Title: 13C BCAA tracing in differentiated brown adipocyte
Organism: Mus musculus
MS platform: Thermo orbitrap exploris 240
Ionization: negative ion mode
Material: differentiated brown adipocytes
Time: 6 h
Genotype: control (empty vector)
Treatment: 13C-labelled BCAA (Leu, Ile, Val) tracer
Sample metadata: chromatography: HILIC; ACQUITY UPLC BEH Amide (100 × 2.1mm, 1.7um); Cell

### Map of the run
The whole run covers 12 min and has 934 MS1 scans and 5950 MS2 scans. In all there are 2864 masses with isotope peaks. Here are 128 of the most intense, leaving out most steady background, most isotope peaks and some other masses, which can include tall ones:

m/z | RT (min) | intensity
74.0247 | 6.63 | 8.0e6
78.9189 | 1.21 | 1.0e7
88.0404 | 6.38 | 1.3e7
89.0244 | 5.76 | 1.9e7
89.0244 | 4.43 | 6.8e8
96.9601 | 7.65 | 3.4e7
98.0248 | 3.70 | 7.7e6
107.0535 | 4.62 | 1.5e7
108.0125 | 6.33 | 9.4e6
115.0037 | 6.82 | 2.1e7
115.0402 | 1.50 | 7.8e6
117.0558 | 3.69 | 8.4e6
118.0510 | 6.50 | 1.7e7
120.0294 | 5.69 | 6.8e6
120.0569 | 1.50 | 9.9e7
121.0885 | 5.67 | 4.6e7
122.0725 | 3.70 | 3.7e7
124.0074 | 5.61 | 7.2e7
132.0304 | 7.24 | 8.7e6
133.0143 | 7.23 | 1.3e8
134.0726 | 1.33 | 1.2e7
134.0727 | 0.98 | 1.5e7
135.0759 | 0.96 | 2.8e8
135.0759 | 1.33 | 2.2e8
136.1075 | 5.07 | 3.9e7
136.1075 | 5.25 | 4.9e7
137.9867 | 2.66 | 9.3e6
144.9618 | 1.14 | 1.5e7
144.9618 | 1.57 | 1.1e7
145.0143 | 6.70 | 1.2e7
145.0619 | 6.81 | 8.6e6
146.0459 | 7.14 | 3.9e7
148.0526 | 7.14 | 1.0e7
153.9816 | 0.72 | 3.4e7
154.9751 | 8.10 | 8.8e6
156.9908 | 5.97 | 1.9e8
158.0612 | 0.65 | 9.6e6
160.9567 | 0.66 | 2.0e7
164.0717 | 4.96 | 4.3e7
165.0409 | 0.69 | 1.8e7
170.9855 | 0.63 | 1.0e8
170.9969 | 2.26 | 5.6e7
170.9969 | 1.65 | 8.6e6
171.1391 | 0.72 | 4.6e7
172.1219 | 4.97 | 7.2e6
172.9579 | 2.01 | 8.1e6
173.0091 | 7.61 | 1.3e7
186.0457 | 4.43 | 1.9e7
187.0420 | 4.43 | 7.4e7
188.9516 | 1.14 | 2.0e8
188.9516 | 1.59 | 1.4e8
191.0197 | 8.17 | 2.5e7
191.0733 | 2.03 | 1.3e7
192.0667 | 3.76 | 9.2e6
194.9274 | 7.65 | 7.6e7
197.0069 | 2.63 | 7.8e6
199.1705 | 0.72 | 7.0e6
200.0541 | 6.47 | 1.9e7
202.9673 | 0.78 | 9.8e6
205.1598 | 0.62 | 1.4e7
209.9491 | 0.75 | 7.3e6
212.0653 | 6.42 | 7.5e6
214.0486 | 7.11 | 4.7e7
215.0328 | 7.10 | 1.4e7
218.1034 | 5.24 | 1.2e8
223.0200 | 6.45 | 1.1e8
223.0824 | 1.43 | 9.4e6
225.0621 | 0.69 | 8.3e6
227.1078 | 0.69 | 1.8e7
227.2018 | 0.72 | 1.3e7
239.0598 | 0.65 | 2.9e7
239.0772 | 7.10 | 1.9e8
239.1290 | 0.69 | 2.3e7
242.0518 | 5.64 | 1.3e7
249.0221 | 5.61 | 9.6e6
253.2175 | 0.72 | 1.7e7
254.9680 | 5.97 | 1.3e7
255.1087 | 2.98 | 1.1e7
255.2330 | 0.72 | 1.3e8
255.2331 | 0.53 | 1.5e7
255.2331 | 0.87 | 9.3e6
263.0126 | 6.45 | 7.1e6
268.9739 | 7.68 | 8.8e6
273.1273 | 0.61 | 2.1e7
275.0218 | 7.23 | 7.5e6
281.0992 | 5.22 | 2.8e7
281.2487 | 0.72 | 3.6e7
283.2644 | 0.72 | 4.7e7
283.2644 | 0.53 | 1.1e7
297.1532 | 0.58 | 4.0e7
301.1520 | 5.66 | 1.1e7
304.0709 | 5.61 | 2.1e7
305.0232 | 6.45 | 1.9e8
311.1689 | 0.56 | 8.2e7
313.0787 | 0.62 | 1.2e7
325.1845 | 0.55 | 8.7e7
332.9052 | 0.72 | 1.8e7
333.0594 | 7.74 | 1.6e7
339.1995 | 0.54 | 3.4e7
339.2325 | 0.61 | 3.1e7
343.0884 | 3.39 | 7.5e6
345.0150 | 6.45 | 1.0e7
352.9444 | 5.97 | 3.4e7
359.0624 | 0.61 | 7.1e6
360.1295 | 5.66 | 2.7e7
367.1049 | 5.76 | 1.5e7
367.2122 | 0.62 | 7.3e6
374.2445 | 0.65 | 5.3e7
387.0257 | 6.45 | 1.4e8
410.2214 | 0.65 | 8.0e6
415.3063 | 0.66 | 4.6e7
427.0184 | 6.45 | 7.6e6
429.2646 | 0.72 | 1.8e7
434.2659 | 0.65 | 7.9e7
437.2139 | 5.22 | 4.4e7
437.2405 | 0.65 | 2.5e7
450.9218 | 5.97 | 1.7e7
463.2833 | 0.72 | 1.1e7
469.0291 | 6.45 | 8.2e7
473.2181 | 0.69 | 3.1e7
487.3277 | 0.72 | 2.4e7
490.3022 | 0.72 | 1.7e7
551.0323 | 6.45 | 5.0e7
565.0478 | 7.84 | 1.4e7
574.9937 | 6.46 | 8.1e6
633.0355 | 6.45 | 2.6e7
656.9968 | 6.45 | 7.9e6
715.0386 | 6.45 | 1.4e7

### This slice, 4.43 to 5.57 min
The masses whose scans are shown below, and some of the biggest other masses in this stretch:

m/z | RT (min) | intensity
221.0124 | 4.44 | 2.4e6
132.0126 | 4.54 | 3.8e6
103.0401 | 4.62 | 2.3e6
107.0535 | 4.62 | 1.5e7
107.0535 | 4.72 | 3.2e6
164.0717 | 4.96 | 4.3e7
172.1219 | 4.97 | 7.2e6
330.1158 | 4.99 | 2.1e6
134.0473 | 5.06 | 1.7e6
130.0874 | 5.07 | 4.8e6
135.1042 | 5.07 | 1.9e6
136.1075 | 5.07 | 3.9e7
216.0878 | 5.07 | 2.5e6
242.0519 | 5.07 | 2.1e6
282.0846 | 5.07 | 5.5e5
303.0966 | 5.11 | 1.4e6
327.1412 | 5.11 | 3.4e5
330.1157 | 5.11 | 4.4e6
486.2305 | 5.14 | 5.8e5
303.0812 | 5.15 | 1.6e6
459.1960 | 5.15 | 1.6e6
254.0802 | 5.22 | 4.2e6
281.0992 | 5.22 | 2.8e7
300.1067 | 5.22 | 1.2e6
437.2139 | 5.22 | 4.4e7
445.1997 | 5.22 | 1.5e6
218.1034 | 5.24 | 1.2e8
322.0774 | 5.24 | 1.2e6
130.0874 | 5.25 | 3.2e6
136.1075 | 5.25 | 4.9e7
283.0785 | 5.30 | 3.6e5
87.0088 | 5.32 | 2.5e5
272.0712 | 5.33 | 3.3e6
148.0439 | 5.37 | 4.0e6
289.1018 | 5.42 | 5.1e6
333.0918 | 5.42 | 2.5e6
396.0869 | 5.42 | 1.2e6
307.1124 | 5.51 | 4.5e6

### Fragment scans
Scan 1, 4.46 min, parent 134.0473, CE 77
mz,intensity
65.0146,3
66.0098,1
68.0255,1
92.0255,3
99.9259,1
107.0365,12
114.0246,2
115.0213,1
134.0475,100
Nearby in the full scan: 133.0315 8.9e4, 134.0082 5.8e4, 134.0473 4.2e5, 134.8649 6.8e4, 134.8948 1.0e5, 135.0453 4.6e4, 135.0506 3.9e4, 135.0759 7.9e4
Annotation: C5H5N5, seen as [M-H]-; assigned to Adenine, Nc1nc[nH]c2ncnc1-2. Confidence 0.93.
Peaks: 65.0146: C3HN2- (loss of C2H3N3) | 92.0255: C4H2N3- (loss of CH2N2) | 107.0365: C4H3N4- (loss of HCN) | 134.0475: C5H4N5- (precursor)
Structure candidates for C5H5N5 [M-H]-, most likely first: 0.93 Adenine, Nc1nc[nH]c2ncnc1-2 | 0.07 something else

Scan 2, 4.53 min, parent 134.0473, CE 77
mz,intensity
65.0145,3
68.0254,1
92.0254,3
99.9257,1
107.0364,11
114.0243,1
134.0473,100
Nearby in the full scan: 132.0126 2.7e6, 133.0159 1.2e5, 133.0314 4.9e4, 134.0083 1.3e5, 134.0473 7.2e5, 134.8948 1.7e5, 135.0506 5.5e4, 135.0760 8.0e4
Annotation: C5H5N5, seen as [M-H]-; assigned to Adenine, Nc1nc[nH]c2ncnc1-2. Confidence 0.95.
Peaks: 65.0145: C3HN2- (loss of C2H3N3) | 92.0254: C4H2N3- (loss of CH2N2) | 107.0364: C4H3N4- (loss of HCN) | 134.0473: C5H4N5- (precursor)
Structure candidates for C5H5N5 [M-H]-, most likely first: 0.95 Adenine, Nc1nc[nH]c2ncnc1-2 | 0.05 something else

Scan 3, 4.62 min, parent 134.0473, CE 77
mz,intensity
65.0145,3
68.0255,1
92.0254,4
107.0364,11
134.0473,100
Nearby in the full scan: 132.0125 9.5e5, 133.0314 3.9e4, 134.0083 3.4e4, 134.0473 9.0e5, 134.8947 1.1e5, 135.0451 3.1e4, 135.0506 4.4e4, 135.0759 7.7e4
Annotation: C5H5N5, seen as [M-H]-; assigned to Adenine, Nc1nc[nH]c2ncnc1-2. Confidence 0.95.
Peaks: 65.0145: C3HN2- (loss of C2H3N3) | 92.0254: C4H2N3- (loss of CH2N2) | 107.0364: C4H3N4- (loss of HCN) | 134.0473: C5H4N5- (precursor)
Structure candidates for C5H5N5 [M-H]-, most likely first: 0.95 Adenine, Nc1nc[nH]c2ncnc1-2 | 0.05 something else

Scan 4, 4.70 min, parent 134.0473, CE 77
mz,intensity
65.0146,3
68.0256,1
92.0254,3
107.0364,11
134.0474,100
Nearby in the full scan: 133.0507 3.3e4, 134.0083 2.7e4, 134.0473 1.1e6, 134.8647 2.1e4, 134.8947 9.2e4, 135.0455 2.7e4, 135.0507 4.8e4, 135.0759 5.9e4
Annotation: C5H5N5, seen as [M-H]-; assigned to Adenine, Nc1nc[nH]c2ncnc1-2. Confidence 0.95.
Peaks: 65.0146: C3HN2- (loss of C2H3N3) | 92.0254: C4H2N3- (loss of CH2N2) | 107.0364: C4H3N4- (loss of HCN) | 134.0474: C5H4N5- (precursor)
Structure candidates for C5H5N5 [M-H]-, most likely first: 0.95 Adenine, Nc1nc[nH]c2ncnc1-2 | 0.05 something else

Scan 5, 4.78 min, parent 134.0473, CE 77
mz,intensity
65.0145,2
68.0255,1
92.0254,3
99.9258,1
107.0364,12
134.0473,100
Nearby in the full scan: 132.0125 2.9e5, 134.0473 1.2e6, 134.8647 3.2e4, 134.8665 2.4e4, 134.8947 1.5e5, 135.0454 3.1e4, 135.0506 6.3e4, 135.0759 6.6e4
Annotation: Ion formula C5H4N5-; adduct and structure open. Confidence 1.00.
Peaks: 65.0145: C3HN2- (loss of C2H3N3) | 92.0254: C4H2N3- (loss of CH2N2) | 107.0364: C4H3N4- (loss of HCN) | 134.0473: C5H4N5- (precursor)

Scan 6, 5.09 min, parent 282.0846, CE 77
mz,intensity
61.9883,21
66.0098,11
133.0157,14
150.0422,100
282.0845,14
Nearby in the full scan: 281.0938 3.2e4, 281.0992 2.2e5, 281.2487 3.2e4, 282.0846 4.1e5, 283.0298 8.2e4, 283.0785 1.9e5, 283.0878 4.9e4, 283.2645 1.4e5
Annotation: [M-H]-, C10H13N5O5, Nc1nc(=O)c2ncn(C3OC(CO)C(O)C3O)c2[nH]1, Guanosine [level 2].
Peaks: 150.0422: C5H4N5O- (*n1cnc2c(=O)nc(N)[nH]c21) | 282.0845: C10H12N5O5- (precursor)

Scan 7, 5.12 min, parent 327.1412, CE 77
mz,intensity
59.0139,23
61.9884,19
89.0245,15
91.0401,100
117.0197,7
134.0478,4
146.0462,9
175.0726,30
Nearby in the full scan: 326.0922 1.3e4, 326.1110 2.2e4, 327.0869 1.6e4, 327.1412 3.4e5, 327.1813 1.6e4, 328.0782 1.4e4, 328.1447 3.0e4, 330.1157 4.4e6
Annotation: Ranked ion formulas (unconfirmed): C11H23N2O9-, score 0.85. If C11H23N2O9-: assigned ions: 175.0726 C6H11N2O4-, 146.0462 C5H8NO4-, 117.0197 C4H5O4-, 91.0401 C3H7O3-, 89.0245 C3H5O3-, 59.0139 C2H3O2-. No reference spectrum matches.

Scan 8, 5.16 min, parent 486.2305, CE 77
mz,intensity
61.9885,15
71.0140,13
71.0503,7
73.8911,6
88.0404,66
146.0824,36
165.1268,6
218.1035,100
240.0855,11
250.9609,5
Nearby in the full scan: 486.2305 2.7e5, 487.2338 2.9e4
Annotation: Ranked ion formulas (unconfirmed): C18H36N3O12-, score 0.84. If C18H36N3O12-: assigned ions: 218.1035 C9H16NO5-, 146.0824 C6H12NO3-, 88.0404 C3H6NO2-, 71.0503 C4H7O-, 71.0140 C3H3O2-. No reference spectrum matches.

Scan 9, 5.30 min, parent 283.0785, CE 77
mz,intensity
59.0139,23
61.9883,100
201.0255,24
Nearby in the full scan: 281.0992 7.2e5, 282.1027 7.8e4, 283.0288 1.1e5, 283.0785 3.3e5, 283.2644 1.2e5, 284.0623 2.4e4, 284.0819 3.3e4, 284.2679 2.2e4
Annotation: Precursor ion composition C8H15N2O9-; no structure assigned.
Peaks: 59.0139: C2H3O2-

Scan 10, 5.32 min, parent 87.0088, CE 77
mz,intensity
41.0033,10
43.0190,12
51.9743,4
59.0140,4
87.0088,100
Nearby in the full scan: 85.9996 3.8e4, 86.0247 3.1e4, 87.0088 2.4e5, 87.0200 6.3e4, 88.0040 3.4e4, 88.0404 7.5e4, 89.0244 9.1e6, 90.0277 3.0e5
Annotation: Ion formula C3H3O3-; adduct and structure open. May be an in-source fragment. Confidence 1.00.
Peaks: 41.0033: C2HO- (loss of CH2O2) | 43.0190: C2H3O- (loss of CO2) | 59.0140: C2H3O2- (loss of CO) | 87.0088: C3H3O3- (precursor)

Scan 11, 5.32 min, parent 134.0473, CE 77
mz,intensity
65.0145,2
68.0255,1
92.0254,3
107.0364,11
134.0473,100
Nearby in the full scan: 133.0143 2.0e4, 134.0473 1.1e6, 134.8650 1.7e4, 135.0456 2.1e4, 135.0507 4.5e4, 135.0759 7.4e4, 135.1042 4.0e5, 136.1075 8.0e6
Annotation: C5H5N5, seen as [M-H]-; assigned to Adenine, Nc1nc[nH]c2ncnc1-2. Confidence 0.95.
Peaks: 65.0145: C3HN2- (loss of C2H3N3) | 92.0254: C4H2N3- (loss of CH2N2) | 107.0364: C4H3N4- (loss of HCN) | 134.0473: C5H4N5- (precursor)
Structure candidates for C5H5N5 [M-H]-, most likely first: 0.95 Adenine, Nc1nc[nH]c2ncnc1-2 | 0.05 something else

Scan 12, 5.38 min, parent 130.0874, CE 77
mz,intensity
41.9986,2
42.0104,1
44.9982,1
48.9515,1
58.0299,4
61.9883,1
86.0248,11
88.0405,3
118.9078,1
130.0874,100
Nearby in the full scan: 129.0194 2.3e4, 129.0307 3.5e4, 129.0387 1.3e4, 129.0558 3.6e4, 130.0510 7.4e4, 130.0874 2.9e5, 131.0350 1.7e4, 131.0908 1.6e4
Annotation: Ion formula C6H12NO2-; adduct and structure open. May be an in-source fragment. Confidence 1.00.
Peaks: 41.9986: CNO- (loss of C5H12O) | 44.9982: CHO2- (loss of C5H11N) | 58.0299: C2H4NO- (loss of C4H8O) | 86.0248: C3H4NO2- (loss of C3H8) | 88.0405: C3H6NO2- (loss of C3H6) | 130.0874: C6H12NO2- (precursor)

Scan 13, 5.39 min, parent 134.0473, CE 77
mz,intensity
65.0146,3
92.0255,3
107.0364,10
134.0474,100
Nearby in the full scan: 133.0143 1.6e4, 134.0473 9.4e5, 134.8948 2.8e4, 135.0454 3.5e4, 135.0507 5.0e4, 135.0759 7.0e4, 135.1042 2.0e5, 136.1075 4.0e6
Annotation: C5H5N5, seen as [M-H]-; assigned to Adenine, Nc1nc[nH]c2ncnc1-2. Confidence 0.95.
Peaks: 65.0146: C3HN2- (loss of C2H3N3) | 92.0255: C4H2N3- (loss of CH2N2) | 107.0364: C4H3N4- (loss of HCN) | 134.0474: C5H4N5- (precursor)
Structure candidates for C5H5N5 [M-H]-, most likely first: 0.95 Adenine, Nc1nc[nH]c2ncnc1-2 | 0.05 something else

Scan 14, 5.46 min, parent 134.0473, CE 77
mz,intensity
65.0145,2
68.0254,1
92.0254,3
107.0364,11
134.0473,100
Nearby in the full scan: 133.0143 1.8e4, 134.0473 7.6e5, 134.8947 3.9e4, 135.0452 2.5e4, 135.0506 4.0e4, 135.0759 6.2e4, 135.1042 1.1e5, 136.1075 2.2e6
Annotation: Ion formula C5H4N5-; adduct and structure open. Confidence 1.00.
Peaks: 65.0145: C3HN2- (loss of C2H3N3) | 92.0254: C4H2N3- (loss of CH2N2) | 107.0364: C4H3N4- (loss of HCN) | 134.0473: C5H4N5- (precursor)

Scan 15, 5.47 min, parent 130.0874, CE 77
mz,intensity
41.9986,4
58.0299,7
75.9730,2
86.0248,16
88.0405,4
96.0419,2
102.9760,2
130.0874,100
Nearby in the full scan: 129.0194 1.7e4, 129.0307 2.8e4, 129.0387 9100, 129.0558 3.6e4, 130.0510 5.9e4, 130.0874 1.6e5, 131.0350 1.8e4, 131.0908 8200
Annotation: Ion formula C6H12NO2-; adduct and structure open. Confidence 1.00. Likely class: Carboxylic acids and derivatives. May be an in-source fragment.
Peaks: 41.9986: CNO- (loss of C5H12O) | 58.0299: C2H4NO- (loss of C4H8O) | 86.0248: C3H4NO2- (loss of C3H8) | 88.0405: C3H6NO2- (loss of C3H6) | 130.0874: C6H12NO2- (precursor)

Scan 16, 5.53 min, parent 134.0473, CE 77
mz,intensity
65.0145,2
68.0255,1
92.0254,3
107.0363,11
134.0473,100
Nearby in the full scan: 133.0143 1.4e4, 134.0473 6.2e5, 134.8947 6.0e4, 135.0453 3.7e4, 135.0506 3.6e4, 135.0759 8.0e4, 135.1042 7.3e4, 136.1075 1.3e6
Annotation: Ion formula C5H4N5-; adduct and structure open. Confidence 1.00.
Peaks: 65.0145: C3HN2- (loss of C2H3N3) | 92.0254: C4H2N3- (loss of CH2N2) | 107.0363: C4H3N4- (loss of HCN) | 134.0473: C5H4N5- (precursor)

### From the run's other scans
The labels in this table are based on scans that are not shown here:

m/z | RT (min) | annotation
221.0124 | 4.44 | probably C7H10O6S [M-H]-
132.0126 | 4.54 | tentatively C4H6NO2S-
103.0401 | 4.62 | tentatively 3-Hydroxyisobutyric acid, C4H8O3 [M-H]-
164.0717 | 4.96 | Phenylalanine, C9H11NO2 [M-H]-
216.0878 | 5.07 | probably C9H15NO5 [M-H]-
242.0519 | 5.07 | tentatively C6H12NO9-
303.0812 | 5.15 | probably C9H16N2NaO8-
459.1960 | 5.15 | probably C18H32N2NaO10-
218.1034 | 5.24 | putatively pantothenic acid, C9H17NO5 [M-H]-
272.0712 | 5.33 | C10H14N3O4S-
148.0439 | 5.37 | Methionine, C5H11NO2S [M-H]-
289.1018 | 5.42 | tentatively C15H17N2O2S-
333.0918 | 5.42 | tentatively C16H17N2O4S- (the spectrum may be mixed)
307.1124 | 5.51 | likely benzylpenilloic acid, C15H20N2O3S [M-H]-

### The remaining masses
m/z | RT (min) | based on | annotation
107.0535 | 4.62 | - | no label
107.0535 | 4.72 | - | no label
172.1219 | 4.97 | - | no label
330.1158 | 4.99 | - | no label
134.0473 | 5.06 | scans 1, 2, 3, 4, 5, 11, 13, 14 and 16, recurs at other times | Adenine, C5H5N5 [M-H]- (perhaps background, or a peak's tail)
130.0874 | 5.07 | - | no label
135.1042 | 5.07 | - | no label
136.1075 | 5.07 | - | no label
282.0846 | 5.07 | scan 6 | putatively Guanosine, C10H13N5O5 [M-H]-
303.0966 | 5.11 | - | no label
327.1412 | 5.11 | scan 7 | no label
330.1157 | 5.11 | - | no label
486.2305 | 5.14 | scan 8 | no label
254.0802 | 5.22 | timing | probably [M+Cl]- of the molecule that gives 218.1034 (putatively pantothenic acid)
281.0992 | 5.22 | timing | probably [M+NO3]- of the molecule that gives 218.1034 (putatively pantothenic acid)
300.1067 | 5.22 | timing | probably [M-H+CH3COONa]- of the molecule that gives 218.1034 (putatively pantothenic acid)
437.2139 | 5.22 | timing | probably [2M-H]- of the molecule that gives 218.1034 (putatively pantothenic acid)
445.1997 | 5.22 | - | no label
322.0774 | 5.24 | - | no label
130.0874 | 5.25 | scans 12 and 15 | C6H12NO2-
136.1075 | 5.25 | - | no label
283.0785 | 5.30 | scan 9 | C8H15N2O9-
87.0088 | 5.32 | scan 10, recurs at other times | C3H3O3- (perhaps background, or a peak's tail)
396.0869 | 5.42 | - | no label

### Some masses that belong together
- At 5.24 min, 5 masses probably come from one molecule, putatively pantothenic acid (C9H17NO5): 218.1034 [M-H]-, 254.0802 [M+Cl]-, 281.0992 [M+NO3]-, 300.1067 [M-H+CH3COONa]- and 437.2139 [2M-H]-.